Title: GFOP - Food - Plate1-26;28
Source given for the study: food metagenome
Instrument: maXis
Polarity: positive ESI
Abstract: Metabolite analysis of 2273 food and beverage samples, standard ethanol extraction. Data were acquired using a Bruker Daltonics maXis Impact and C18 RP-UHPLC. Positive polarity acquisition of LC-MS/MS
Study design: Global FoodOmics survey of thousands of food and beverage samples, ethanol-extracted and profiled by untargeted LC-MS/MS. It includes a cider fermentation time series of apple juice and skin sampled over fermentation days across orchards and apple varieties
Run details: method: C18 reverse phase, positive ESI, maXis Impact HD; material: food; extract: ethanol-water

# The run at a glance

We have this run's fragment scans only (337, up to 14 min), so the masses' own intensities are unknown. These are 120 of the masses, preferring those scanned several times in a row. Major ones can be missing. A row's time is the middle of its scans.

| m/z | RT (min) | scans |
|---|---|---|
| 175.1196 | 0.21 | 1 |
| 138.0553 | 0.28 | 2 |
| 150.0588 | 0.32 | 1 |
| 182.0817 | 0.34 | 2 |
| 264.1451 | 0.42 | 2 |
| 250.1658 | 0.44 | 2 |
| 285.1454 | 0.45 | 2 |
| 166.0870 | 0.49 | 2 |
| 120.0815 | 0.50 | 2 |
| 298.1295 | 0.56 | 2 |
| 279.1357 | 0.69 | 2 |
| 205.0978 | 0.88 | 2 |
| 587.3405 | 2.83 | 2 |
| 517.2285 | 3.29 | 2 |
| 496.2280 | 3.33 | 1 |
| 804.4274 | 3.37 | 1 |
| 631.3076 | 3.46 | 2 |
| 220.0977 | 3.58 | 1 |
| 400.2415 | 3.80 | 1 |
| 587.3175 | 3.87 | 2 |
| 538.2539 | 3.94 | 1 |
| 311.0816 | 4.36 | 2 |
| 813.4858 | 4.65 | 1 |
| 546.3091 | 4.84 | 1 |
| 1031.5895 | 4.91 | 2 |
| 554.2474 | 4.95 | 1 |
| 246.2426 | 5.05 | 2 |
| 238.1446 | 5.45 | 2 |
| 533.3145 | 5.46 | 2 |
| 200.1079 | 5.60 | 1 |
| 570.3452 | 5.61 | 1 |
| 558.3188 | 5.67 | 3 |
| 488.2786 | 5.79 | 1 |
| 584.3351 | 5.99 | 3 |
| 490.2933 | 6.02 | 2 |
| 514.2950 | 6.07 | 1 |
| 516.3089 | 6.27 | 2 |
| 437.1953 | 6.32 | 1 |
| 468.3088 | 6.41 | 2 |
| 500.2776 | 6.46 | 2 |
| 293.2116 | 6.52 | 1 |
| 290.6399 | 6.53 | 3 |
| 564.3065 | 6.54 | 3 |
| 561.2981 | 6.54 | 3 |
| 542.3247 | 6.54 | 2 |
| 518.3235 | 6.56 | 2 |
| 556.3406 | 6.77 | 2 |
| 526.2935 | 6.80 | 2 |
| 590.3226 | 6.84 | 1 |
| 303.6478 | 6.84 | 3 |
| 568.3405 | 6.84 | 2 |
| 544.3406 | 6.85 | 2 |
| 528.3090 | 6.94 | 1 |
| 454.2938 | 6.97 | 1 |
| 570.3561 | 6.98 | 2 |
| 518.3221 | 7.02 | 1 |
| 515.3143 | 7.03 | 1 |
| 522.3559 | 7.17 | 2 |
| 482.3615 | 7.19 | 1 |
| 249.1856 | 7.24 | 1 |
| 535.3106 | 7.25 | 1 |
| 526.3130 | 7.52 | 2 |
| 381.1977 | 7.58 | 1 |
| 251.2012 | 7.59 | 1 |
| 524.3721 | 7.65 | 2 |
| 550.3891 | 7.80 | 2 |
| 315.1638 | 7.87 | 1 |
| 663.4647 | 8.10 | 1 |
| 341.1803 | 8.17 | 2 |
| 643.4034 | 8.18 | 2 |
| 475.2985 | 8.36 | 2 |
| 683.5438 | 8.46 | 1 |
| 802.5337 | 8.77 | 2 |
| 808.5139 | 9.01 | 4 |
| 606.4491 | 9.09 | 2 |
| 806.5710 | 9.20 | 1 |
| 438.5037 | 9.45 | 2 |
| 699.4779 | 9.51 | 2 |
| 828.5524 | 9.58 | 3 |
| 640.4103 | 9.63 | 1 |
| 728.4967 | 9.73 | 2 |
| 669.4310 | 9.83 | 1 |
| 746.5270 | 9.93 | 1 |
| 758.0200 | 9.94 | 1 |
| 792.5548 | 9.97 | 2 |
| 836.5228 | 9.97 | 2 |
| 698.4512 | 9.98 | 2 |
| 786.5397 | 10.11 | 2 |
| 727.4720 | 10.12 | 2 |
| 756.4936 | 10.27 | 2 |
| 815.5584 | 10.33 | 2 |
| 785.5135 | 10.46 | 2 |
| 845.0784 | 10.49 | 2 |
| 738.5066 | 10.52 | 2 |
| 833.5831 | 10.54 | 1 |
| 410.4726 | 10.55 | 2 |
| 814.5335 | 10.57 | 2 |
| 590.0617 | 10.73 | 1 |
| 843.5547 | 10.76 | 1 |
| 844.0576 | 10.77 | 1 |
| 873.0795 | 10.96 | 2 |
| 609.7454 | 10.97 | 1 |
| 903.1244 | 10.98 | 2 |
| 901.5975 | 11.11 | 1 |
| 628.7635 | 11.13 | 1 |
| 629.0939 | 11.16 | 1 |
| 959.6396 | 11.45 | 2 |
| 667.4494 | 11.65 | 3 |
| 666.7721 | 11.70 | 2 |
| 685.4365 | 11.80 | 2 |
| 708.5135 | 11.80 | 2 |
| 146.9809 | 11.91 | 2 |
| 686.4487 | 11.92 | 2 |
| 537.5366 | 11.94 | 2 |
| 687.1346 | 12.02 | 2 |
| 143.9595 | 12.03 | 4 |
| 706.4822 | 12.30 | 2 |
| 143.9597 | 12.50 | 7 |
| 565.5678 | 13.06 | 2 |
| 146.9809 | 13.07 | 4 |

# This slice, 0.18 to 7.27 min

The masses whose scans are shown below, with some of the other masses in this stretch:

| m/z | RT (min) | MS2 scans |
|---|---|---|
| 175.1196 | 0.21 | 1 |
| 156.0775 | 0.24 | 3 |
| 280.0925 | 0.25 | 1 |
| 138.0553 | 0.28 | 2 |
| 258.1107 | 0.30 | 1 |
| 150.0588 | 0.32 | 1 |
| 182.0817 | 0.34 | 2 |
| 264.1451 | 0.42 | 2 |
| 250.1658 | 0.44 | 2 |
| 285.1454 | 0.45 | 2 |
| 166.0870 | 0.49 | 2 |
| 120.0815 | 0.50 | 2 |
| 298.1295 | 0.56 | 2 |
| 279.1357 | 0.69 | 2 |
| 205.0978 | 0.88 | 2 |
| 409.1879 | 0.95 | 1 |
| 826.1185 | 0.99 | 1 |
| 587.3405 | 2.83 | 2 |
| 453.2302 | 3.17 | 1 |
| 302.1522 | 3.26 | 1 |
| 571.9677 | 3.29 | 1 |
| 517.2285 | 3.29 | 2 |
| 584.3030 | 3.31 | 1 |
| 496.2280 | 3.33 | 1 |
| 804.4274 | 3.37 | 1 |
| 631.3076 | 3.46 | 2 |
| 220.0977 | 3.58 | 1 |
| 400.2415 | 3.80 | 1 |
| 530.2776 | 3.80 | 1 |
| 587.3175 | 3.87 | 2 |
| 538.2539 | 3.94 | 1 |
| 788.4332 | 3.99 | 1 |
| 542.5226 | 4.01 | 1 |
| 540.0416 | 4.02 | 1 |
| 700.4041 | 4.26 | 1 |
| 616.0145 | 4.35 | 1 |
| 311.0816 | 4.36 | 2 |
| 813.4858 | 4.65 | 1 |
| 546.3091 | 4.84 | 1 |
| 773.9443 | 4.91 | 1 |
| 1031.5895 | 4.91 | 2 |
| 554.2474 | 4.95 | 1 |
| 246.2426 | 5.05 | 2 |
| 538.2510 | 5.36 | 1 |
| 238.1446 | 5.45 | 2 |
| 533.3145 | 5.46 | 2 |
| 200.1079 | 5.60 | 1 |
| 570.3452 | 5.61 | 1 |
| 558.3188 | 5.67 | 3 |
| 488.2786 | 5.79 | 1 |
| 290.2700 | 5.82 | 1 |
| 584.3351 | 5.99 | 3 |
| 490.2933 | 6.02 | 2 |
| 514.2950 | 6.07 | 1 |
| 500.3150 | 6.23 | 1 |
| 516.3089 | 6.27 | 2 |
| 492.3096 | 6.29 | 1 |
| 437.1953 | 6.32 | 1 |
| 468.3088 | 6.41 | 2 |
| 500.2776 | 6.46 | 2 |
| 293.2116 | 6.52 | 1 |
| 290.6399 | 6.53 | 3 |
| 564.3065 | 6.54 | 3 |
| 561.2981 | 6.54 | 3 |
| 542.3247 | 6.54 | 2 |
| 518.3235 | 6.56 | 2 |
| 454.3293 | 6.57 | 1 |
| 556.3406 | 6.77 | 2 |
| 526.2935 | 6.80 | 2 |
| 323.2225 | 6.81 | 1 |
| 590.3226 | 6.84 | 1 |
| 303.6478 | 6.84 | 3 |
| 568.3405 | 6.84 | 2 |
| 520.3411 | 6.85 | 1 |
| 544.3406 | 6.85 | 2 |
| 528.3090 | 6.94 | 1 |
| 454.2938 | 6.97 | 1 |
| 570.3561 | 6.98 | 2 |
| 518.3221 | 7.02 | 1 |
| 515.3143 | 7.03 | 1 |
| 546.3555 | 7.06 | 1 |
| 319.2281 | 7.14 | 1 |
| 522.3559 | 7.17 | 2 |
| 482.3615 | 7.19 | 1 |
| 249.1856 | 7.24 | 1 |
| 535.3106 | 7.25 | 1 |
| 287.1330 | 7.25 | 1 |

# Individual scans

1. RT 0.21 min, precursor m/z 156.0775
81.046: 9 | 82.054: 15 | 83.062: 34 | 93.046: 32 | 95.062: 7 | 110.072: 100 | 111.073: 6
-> Level 2: histidine | C6H9N3O2 | [M+H]+ | NC(Cc1cnc[nH]1)C(=O)O.
Assigned peaks: 81.046 C4H5N2+ from *Cc1cnc[nH]1; 83.062 C4H7N2+ from *Cc1cnc[nH]1; 93.046 C5H5N2+ (CH5NO2 lost); 95.062 C5H7N2+ (CH3NO2 lost); 110.072 C5H8N3+ histidine immonium

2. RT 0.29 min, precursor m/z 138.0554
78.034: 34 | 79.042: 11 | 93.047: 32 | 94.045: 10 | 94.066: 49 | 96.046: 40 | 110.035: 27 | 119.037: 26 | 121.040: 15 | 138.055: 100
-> The ion is C7H8NO2+. Likely class: Pyridines and derivatives.
Assigned peaks: 78.034 C5H4N+ (C2H4O2 lost); 79.042 C5H5N+•; 94.066 C6H8N+ (CO2 lost); 119.037 C7H5NO+•; 138.055 C7H8NO2+ precursor

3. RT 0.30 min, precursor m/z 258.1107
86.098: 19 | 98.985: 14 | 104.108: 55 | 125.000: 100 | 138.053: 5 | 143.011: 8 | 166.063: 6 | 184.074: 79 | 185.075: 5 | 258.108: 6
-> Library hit: Glycero-3-phosphocholine; C8H20NO6P; [M+H]+; [O-]P(=O)(OCC[N+](C)(C)C)OCC(O)CO.
Assigned peaks: 86.098 C5H12N+; 98.985 H4O4P+; 104.108 C5H14NO+ choline; 125.000 C2H6O4P+; 166.063 C5H13NO3P+ from *P(=O)([O-])OCC[N+](C)(C)C; 184.074 C5H15NO4P+ phosphocholine head group; 258.108 C8H21NO6P+ precursor

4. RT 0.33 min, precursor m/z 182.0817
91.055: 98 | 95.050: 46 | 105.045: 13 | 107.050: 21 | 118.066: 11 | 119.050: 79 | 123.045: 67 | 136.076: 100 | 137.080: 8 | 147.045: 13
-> Neutral formula C9H11NO3 ([M+H]+); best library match Tyrosine, SMILES NC(Cc1ccc(O)cc1)C(=O)O.
Assigned peaks: 91.055 C7H7+ benzyl/tropylium; 95.050 C6H7O+ from *c1ccc(O)cc1; 107.050 C7H7O+ hydroxybenzyl; 118.066 C8H8N+ (CH2O2 + H2O lost); 119.050 C8H7O+ (CH5NO2 lost); 123.045 C7H7O2+ (C2H5NO lost); 136.076 C8H10NO+ tyrosine immonium; 147.045 C9H7O2+ (H2O + NH3 lost)

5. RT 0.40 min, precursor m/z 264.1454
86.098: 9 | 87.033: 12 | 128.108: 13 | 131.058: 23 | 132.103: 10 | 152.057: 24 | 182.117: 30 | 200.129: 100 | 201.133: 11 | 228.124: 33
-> Ion C11H22NO6+, likely [M+H]+ of C11H21NO6; structure open. Likely class: Carboxylic acids and derivatives.
Assigned peaks: 128.108 C7H14NO+; 132.103 C6H14NO2+; 200.129 C10H18NO3+ (CH2O2 + H2O lost); 228.124 C11H18NO4+ (2 H2O lost)
Chance of each structure for C11H21NO6 [M+H]+: CC(C)CC(NCC(=O)C(O)C(O)CO)C(=O)O: 19%; CC(C)CC(NCC1(O)OCC(O)C1O)C(=O)O (in silico): 16%; not listed: 65%

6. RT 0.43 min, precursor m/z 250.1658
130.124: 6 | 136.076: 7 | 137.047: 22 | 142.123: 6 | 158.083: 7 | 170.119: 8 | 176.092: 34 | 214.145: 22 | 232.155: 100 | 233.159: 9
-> Ion C11H24NO5+, likely [M+H]+ of C11H23NO5; structure open.
Assigned peaks: 136.076 C8H10NO+; 142.123 C8H16NO+; 170.119 C9H16NO2+; 176.092 C7H14NO4+ (C4H10O lost); 214.145 C11H20NO3+ (2 H2O lost); 232.155 C11H22NO4+ (H2O lost)
Chance of each structure for C11H23NO5 [M+H]+: 3,4,5,6-tetrahydroxy-2-(pentylamino)hexanal, CCCCCNC(C=O)C(O)C(O)C(O)CO: 17%; CC(C)CCNC(C=O)C(O)C(O)C(O)CO (in silico): 6%; CC(C)CCNCC1OC(O)(CO)C(O)C1O: 4%; not listed: 73%

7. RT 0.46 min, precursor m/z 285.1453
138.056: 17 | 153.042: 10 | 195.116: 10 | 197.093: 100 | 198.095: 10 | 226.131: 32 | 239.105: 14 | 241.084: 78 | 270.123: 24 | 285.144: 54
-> [M+H]+ of C13H20N2O5: Palythene, CC=CNC1=C(OC)C(=NCC(=O)O)CC(O)(CO)C1. Likely class: Carboxylic acids and derivatives.
Assigned peaks: 138.056 C7H8NO2+; 197.093 C9H13N2O3+ (C4H8O2 lost); 239.105 C11H15N2O4+ (C2H6O lost); 241.084 C10H13N2O5+ (C3H8 lost); 270.123 C12H18N2O5+•; 285.144 C13H21N2O5+ precursor
Chance of each structure for C13H20N2O5 [M+H]+: Palythene, CC=CNC1=C(OC)C(=NCC(=O)O)CC(O)(CO)C1: 93%; not listed: 7%

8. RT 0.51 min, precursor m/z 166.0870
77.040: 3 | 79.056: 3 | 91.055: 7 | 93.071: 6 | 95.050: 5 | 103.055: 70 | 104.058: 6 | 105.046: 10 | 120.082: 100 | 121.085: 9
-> Phenylalanine, C9H11NO2, [M+H]+, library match (level 2). SMILES NC(Cc1ccccc1)C(=O)O.
Assigned peaks: 79.056 C6H7+ from *c1ccccc1; 91.055 C7H7+ benzyl/tropylium; 93.071 C7H9+ from *Cc1ccccc1; 95.050 C6H7O+ (C3H5NO lost); 103.055 C8H7+ (CH5NO2 lost); 120.082 C8H10N+ phenylalanine immonium

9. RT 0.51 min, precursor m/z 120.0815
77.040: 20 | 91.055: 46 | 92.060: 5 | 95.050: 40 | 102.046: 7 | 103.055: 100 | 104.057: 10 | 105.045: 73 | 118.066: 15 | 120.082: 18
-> The ion is C8H10N+. May be an in-source fragment.
Assigned peaks: 77.040 C6H5+ (C2H5N lost); 91.055 C7H7+ (CH3N lost); 103.055 C8H7+ (NH3 lost); 120.082 C8H10N+ precursor

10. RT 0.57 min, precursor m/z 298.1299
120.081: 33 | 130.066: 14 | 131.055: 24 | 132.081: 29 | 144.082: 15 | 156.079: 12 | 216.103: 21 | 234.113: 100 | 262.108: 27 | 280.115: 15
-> Ion C14H20NO6+, likely [M+H]+ of C14H19NO6; structure open.
Assigned peaks: 120.081 C8H10N+; 130.066 C9H8N+; 132.081 C9H10N+; 144.082 C10H10N+; 216.103 C13H14NO2+; 234.113 C13H16NO3+ (CH2O2 + H2O lost); 262.108 C14H16NO4+ (2 H2O lost)
Chance of each structure for C14H19NO6 [M+H]+: O=C(O)C(Cc1ccccc1)NCC1(O)OCC(O)C1O: 28%; O=CC(NC(Cc1ccccc1)C(=O)O)C(O)C(O)CO (in silico): 5%; O=C(O)C(Cc1ccccc1)N=CC(O)C(O)C(O)CO (in silico): 3%; not listed: 64%

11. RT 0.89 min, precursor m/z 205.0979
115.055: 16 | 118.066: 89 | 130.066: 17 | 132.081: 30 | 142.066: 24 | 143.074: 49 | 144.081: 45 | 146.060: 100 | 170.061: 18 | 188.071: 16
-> Tryptophan, C11H12N2O2, [M+H]+, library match (level 2). SMILES NC(Cc1c[nH]c2ccccc12)C(=O)O.
Assigned peaks: 115.055 C9H7+ (C2H6N2O2 lost); 118.066 C8H8N+ from *c1c[nH]c2ccccc12; 130.066 C9H8N+ indolylmethyl (quinolinium); 132.081 C9H10N+ from *Cc1c[nH]c2ccccc12; 142.066 C10H8N+ (CH5NO2 lost); 143.074 C10H9N+•; 144.081 C10H10N+ (CH3NO2 lost); 146.060 C9H8NO+ (C2H5NO lost); 170.061 C11H8NO+ (H2O + NH3 lost); 188.071 C11H10NO2+ (NH3 lost)

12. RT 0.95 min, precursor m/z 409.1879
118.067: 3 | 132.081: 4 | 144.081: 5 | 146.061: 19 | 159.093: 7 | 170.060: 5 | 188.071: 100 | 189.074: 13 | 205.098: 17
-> The ion is C22H25N4O4+.
Assigned peaks: 144.081 C10H10N+; 146.061 C9H8NO+; 159.093 C10H11N2+; 205.098 C11H13N2O2+

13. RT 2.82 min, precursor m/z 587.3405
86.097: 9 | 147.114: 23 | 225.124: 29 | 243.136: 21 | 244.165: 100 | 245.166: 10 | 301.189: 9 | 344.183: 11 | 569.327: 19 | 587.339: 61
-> Ion C26H47N6O9+, likely [M+H]+ of C26H46N6O9; structure open.
Assigned peaks: 86.097 C5H12N+; 147.114 C6H15N2O2+; 225.124 C11H17N2O3+; 301.189 C13H25N4O4+; 344.183 C15H26N3O6+; 587.339 C26H47N6O9+ precursor
Chance of each structure for C26H46N6O9 [M+H]+: CCC(C)C(NC(=O)C(N)CCC(=O)O)C(=O)NC(C(=O)N1CCCC1C(=O)NC(CCCCN)C(=O)O)C(C)O (in silico): 13%; CC(C)CC(NC(=O)C(N)CCC(=O)O)C(=O)NC(C(=O)N1CCCC1C(=O)NC(CCCCN)C(=O)O)C(C)O (in silico): 4%; not listed: 83%

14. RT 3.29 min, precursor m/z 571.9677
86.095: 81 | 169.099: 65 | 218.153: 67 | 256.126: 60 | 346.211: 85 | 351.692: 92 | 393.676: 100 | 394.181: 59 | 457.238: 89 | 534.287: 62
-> Unknown.

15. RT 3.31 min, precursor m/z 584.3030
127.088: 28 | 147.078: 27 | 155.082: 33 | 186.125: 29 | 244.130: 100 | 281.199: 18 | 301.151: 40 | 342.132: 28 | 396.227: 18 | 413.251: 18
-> Unassigned.

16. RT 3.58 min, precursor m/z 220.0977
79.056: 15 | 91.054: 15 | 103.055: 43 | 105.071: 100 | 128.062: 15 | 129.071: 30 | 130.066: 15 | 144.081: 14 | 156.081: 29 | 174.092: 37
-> The ion is C12H14NO3+.
Assigned peaks: 79.056 C6H7+; 91.054 C7H7+; 103.055 C8H7+; 105.071 C8H9+; 128.062 C10H8+•; 129.071 C10H9+ (C2H5NO3 lost); 130.066 C9H8N+ (C3H6O3 lost); 144.081 C10H10N+ (C2H4O3 lost); 156.081 C11H10N+ (CH2O2 + H2O lost); 174.092 C11H12NO+ (CH2O2 lost)

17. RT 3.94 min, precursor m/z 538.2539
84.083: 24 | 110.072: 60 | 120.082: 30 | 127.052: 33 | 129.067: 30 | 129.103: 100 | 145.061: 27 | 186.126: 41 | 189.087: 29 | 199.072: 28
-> Fragments with one fitting formula: 145.061 C5H9N2O3+, 129.103 C6H13N2O+, 120.082 C8H10N+. Possible markers: 120.082 (phenylalanine immonium).

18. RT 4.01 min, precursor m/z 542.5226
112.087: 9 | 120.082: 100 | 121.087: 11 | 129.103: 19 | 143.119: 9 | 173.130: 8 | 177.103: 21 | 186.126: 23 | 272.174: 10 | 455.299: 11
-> Fragments with one fitting formula: 143.119 C7H15N2O+, 120.082 C8H10N+, 112.087 C5H10N3+. Possible markers: 120.082 (phenylalanine immonium).

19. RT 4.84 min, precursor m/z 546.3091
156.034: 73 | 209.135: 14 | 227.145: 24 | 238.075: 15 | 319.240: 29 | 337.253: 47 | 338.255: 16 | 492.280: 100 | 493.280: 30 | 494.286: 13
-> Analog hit: a known compound | CC(CCC(=O)NC(CS(=O)(=O)O)C(=O)O)C1CCC2C3C(O)CC4CC(O)CCC4(C)C3CC(O)C12C | [M+H]+ | delta -13.9793 | +H2 -O. That gives C27H47NO8S ([M+H]+). Probably a carbonyl reduced to CH2; the site is not known. The link is tentative.
Assigned peaks: 156.034 C3H10NO4S+; 227.145 C16H19O+; 238.075 C8H16NO5S+; 337.253 C24H33O+; 492.280 C27H42NO5S+ (3 H2O lost)

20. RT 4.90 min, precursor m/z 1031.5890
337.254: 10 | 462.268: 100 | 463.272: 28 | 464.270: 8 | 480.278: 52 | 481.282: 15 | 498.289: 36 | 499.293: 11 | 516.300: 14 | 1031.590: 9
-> The ion is C52H91N2O14S2+.

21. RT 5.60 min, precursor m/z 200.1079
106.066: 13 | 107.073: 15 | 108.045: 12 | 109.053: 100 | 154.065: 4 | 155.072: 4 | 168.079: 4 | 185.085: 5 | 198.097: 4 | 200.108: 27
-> Ion C13H14NO+, likely [M+H]+ of C13H13NO; structure open.
Assigned peaks: 106.066 C7H8N+ (C6H6O lost); 107.073 C7H9N+•; 108.045 C6H6NO+ (C7H8 lost); 109.053 C6H7NO+•; 200.108 C13H14NO+ precursor

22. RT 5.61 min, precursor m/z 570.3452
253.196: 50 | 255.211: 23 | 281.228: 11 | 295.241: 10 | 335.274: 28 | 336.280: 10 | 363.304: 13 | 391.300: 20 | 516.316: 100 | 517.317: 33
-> Ion C30H52NO7S+, likely [M+H]+ of C30H51NO7S; structure open. Likely class: Steroids and steroid derivatives.
Assigned peaks: 253.196 C19H25+; 255.211 C19H27+; 281.228 C21H29+; 391.300 C28H39O+; 516.316 C30H46NO4S+ (3 H2O lost)
Chance of each structure: CC(C=CC(C)C1CCC2C3C(O)CC4CC(O)CCC4(C)C3CC(O)C12C)C(C)C(=O)NCCS(=O)(=O)O as [M+H]+ (in silico): 10%; CC(CCC(C)(O)C(C)C(=O)NCCS(=O)(=O)O)C1CCC2C3C(O)CC4CC(O)CCC4(C)C3CC(O)C12C as [M+H-H2O]+ (in silico): 4%; not listed: 86%

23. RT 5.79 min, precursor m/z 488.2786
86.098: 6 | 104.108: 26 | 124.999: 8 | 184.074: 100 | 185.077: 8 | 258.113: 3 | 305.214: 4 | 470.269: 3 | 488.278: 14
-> lysophosphatidylcholine; LPC 16:4; C24H42NO7P; [M+H]+.
Assigned peaks: 86.098 C5H12N+; 104.108 C5H14NO+; 124.999 C2H6O4P+; 184.074 C5H15NO4P+; 488.278 C24H43NO7P+ precursor

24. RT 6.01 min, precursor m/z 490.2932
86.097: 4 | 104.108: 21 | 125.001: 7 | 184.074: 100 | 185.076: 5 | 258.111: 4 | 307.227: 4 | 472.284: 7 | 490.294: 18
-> Lipid: LPC 16:3 (C24H44NO7P, [M+H]+).
Assigned peaks: 86.097 C5H12N+; 104.108 C5H14NO+; 125.001 C2H6O4P+; 184.074 C5H15NO4P+; 472.284 C24H43NO6P+ (H2O lost); 490.294 C24H45NO7P+ precursor

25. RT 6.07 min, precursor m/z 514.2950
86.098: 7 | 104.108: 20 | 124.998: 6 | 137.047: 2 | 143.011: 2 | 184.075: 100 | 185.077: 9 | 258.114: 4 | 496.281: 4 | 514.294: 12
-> Lipid: LPC 18:5 (C26H44NO7P, [M+H]+).
Assigned peaks: 86.098 C5H12N+; 104.108 C5H14NO+; 184.075 C5H15NO4P+; 258.114 C15H16NO3+; 514.294 C26H45NO7P+ precursor

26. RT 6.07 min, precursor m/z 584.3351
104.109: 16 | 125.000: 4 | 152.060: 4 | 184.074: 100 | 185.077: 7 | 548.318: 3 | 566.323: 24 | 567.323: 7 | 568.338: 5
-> Ion C30H51NO8P+, likely [M+H]+ of C30H50NO8P; structure open. Likely class: Glycerophospholipids.
Assigned peaks: 125.000 C2H6O4P+; 184.074 C5H15NO4P+

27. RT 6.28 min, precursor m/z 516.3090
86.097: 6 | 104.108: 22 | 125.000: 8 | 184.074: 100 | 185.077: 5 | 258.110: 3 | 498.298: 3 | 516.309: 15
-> [M+H]+ of LPC 18:4, C26H46NO7P (rule-based lipid annotation).
Assigned peaks: 86.097 C5H12N+; 104.108 C5H14NO+; 125.000 C2H6O4P+; 184.074 C5H15NO4P+; 516.309 C26H47NO7P+ precursor

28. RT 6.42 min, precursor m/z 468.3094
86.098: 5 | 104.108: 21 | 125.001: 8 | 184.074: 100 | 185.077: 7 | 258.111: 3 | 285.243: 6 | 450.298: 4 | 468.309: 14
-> [M+H]+ of LPC 14:0, C22H46NO7P (rule-based lipid annotation).
Assigned peaks: 104.108 C5H14NO+; 125.001 C2H6O4P+; 184.074 C5H15NO4P+; 285.243 C17H33O3+; 468.309 C22H47NO7P+ precursor

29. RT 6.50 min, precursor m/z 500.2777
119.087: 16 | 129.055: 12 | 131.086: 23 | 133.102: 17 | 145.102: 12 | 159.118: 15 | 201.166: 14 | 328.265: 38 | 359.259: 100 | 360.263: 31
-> [M+H]+ of LPE 20:5, C25H42NO7P (rule-based lipid annotation).
Assigned peaks: 119.087 C9H11+; 129.055 C6H9O3+; 131.086 C10H11+; 133.102 C10H13+; 145.102 C11H13+; 159.118 C12H15+; 328.265 C22H34NO+; 359.259 C23H35O3+

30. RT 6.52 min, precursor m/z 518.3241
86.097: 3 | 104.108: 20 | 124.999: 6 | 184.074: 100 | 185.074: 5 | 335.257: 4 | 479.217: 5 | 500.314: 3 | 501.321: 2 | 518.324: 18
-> Fragments are those of a lysophosphatidylcholine. Mass fits LPC 18:3, C26H48NO7P, as [M+H]+. Double-bond position and branching are not determined.
Assigned peaks: 104.108 C5H14NO+; 184.074 C5H15NO4P+; 518.324 C26H49NO7P+ precursor

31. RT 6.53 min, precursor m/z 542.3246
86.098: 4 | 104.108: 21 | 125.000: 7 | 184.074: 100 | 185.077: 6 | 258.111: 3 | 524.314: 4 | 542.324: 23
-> [M+H]+ of LPC 20:5, C28H48NO7P (rule-based lipid annotation).
Assigned peaks: 104.108 C5H14NO+; 125.000 C2H6O4P+; 184.074 C5H15NO4P+; 524.314 C28H47NO6P+ (H2O lost); 542.324 C28H49NO7P+ precursor

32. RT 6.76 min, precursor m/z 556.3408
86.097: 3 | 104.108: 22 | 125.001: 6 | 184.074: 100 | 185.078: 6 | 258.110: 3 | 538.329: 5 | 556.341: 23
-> Fragments are those of a lysophosphatidylcholine. Mass fits LPC 21:5, C29H50NO7P, as [M+H]+.
Assigned peaks: 104.108 C5H14NO+; 125.001 C2H6O4P+; 184.074 C5H15NO4P+; 538.329 C29H49NO6P+ (H2O lost); 556.341 C29H51NO7P+ precursor

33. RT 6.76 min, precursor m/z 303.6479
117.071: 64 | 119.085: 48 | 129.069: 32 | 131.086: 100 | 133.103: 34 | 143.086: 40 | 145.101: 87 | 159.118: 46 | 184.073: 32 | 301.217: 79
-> Unassigned.

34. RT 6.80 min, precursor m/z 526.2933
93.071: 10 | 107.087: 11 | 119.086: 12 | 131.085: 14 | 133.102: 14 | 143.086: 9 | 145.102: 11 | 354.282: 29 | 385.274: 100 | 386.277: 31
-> Lipid: LPE 22:6 (C27H44NO7P, [M+H]+).
Assigned peaks: 93.071 C7H9+; 107.087 C8H11+; 119.086 C9H11+; 131.085 C10H11+; 133.102 C10H13+; 143.086 C11H11+; 145.102 C11H13+; 354.282 C24H36NO+

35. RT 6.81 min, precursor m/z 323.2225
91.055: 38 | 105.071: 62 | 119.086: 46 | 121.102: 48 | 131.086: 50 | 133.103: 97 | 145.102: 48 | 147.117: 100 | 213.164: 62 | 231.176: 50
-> The ion is C19H31O4+.
Assigned peaks: 91.055 C7H7+; 105.071 C8H9+; 119.086 C9H11+; 121.102 C9H13+; 131.086 C10H11+; 133.103 C10H13+; 145.102 C11H13+; 147.117 C11H15+; 213.164 C16H21+; 231.176 C16H23O+ (C3H8O3 lost)

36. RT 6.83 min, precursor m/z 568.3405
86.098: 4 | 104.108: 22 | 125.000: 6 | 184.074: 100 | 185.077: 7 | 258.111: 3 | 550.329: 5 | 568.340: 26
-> Level 3: LPC 22:6 | C30H50NO7P | [M+H]+.
Assigned peaks: 104.108 C5H14NO+; 125.000 C2H6O4P+; 184.074 C5H15NO4P+; 550.329 C30H49NO6P+ (H2O lost); 568.340 C30H51NO7P+ precursor

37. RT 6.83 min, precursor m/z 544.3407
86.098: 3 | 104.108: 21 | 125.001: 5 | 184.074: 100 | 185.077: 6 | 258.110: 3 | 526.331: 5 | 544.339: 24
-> Level 3: LPC 20:4 | C28H50NO7P | [M+H]+.
Assigned peaks: 104.108 C5H14NO+; 125.001 C2H6O4P+; 184.074 C5H15NO4P+; 526.331 C28H49NO6P+ (H2O lost); 544.339 C28H51NO7P+ precursor

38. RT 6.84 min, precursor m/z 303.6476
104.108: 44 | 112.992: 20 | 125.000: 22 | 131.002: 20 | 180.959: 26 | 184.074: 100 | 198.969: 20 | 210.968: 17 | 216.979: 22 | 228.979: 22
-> No annotation.

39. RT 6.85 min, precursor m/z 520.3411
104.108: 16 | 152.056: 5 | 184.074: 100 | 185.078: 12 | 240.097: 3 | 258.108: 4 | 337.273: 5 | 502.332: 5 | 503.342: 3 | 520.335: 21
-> lysophosphatidylcholine; LPC 18:2; C26H50NO7P; [M+H]+. Double-bond position and branching are not determined.
Assigned peaks: 104.108 C5H14NO+; 184.074 C5H15NO4P+; 502.332 C26H49NO6P+ (H2O lost)

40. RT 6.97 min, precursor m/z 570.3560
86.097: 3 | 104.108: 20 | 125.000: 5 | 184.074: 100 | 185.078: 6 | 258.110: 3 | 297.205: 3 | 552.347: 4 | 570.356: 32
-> Fragments are those of a lysophosphatidylcholine. Mass fits LPC 22:5, C30H52NO7P, as [M+H]+.
Assigned peaks: 104.108 C5H14NO+; 125.000 C2H6O4P+; 184.074 C5H15NO4P+; 552.347 C30H51NO6P+ (H2O lost); 570.356 C30H53NO7P+ precursor

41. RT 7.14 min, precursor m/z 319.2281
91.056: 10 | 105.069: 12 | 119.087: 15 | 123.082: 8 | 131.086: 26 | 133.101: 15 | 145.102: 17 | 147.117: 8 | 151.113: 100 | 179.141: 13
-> The ion is C20H31O3+.
Assigned peaks: 91.056 C7H7+; 119.087 C9H11+; 123.082 C8H11O+; 131.086 C10H11+; 133.101 C10H13+; 145.102 C11H13+; 147.117 C11H15+; 151.113 C10H15O+

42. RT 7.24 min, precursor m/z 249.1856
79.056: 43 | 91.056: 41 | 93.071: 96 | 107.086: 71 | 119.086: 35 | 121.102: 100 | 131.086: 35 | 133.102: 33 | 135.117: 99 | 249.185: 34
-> The ion is C16H25O2+.
Assigned peaks: 79.056 C6H7+; 93.071 C7H9+; 107.086 C8H11+; 119.086 C9H11+; 121.102 C9H13+; 131.086 C10H11+; 133.102 C10H13+; 135.117 C10H15+; 249.185 C16H25O2+ precursor

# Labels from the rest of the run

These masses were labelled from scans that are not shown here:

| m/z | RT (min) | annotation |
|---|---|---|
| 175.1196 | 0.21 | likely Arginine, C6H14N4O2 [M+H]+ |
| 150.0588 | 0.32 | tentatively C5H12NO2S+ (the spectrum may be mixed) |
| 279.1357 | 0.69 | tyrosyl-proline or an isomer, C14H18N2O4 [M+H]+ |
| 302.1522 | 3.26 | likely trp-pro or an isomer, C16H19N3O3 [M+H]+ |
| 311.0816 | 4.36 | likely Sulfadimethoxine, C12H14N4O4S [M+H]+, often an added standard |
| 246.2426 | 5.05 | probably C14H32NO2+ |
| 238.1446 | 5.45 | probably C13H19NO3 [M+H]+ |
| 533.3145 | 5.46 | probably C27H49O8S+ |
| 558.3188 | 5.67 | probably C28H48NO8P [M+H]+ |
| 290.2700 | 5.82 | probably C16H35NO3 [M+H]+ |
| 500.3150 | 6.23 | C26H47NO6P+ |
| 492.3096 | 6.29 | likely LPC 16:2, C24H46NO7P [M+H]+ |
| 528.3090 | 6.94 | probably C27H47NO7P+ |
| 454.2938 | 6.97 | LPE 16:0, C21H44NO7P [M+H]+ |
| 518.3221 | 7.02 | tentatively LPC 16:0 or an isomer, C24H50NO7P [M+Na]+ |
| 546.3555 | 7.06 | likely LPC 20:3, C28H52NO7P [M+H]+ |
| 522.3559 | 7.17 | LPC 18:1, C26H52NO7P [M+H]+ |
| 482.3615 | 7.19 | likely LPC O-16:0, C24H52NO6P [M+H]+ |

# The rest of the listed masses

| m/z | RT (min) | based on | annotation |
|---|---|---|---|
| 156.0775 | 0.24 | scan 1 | putatively histidine, C6H9N3O2 [M+H]+ |
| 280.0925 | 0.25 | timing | probably [M+Na]+ of the molecule that gives 258.1107 (putatively Glycero-3-phosphocholine) |
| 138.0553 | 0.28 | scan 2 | C7H8NO2+ |
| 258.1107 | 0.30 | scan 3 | putatively Glycero-3-phosphocholine, C8H20NO6P [M+H]+ |
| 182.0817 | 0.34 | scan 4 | putatively Tyrosine, C9H11NO3 [M+H]+ |
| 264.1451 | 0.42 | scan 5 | probably C11H21NO6 [M+H]+ |
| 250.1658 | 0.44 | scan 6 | probably C11H23NO5 [M+H]+ |
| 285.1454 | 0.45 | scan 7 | Palythene, C13H20N2O5 [M+H]+ |
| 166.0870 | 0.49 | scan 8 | putatively Phenylalanine, C9H11NO2 [M+H]+ |
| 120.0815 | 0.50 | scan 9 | C8H10N+ |
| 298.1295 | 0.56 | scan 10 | probably C14H19NO6 [M+H]+ |
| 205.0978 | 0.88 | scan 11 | putatively Tryptophan, C11H12N2O2 [M+H]+ |
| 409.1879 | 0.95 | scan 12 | C22H25N4O4+ |
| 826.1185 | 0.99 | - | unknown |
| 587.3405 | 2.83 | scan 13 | probably C26H46N6O9 [M+H]+ |
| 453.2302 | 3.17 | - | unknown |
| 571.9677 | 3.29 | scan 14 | unknown |
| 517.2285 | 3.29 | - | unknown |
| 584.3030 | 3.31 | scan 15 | unknown |
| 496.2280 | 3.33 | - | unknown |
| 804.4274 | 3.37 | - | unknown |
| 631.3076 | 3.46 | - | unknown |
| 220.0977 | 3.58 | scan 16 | C12H14NO3+ |
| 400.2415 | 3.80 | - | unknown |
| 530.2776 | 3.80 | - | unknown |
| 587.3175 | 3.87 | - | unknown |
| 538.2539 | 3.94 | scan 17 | unknown |
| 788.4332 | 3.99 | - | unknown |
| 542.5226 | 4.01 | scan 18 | unknown |
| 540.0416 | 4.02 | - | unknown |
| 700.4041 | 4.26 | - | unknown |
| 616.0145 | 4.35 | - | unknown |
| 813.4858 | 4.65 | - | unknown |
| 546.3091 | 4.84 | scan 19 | probably C27H47NO8S [M+H]+ |
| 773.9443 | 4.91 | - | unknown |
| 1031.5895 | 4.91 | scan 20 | C52H91N2O14S2+ |
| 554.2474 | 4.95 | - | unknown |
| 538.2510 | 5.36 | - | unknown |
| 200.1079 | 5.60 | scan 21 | probably C13H13NO [M+H]+ |
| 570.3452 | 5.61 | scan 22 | probably C30H51NO7S [M+H]+ |
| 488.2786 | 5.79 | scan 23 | LPC 16:4, C24H42NO7P [M+H]+ |
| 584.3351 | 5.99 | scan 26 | probably C30H50NO8P [M+H]+ |
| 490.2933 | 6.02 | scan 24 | LPC 16:3, C24H44NO7P [M+H]+ |
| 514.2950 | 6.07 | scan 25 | LPC 18:5, C26H44NO7P [M+H]+ |
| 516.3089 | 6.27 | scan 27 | LPC 18:4, C26H46NO7P [M+H]+ |
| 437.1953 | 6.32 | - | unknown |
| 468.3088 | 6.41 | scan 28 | LPC 14:0, C22H46NO7P [M+H]+ |
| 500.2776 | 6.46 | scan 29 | LPE 20:5, C25H42NO7P [M+H]+ |
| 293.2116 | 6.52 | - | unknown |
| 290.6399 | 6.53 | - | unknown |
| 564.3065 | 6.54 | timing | probably [M+Na]+ of the molecule that gives 542.3247 (LPC 20:5) |
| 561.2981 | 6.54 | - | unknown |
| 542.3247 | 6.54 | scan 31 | LPC 20:5, C28H48NO7P [M+H]+ |
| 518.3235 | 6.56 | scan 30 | LPC 18:3, C26H48NO7P [M+H]+ |
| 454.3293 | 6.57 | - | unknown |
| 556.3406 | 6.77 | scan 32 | LPC 21:5, C29H50NO7P [M+H]+ |
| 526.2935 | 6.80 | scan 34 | LPE 22:6, C27H44NO7P [M+H]+ |
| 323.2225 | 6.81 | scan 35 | C19H31O4+ |
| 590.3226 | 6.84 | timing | probably [M+Na]+ of the molecule that gives 568.3405 (LPC 22:6) |
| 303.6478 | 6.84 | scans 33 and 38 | unknown |
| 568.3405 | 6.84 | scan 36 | LPC 22:6, C30H50NO7P [M+H]+ |
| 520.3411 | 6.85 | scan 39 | LPC 18:2, C26H50NO7P [M+H]+ |
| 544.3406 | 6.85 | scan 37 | LPC 20:4, C28H50NO7P [M+H]+ |
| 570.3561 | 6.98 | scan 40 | LPC 22:5, C30H52NO7P [M+H]+ |
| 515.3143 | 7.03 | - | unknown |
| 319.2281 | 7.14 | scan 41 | C20H31O3+ |
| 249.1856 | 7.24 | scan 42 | C16H25O2+ |
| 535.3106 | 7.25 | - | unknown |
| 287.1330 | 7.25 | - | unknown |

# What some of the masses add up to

- At 0.30 min, 2 masses probably come from one molecule, putatively Glycero-3-phosphocholine (C8H20NO6P): 258.1107 [M+H]+ and 280.0925 [M+Na]+.
- At 6.54 min, 2 masses probably come from one molecule, LPC 20:5 (C28H48NO7P): 542.3247 [M+H]+ and 564.3065 [M+Na]+.
- At 6.84 min, 2 masses probably come from one molecule, LPC 22:6 (C30H50NO7P): 568.3405 [M+H]+ and 590.3226 [M+Na]+.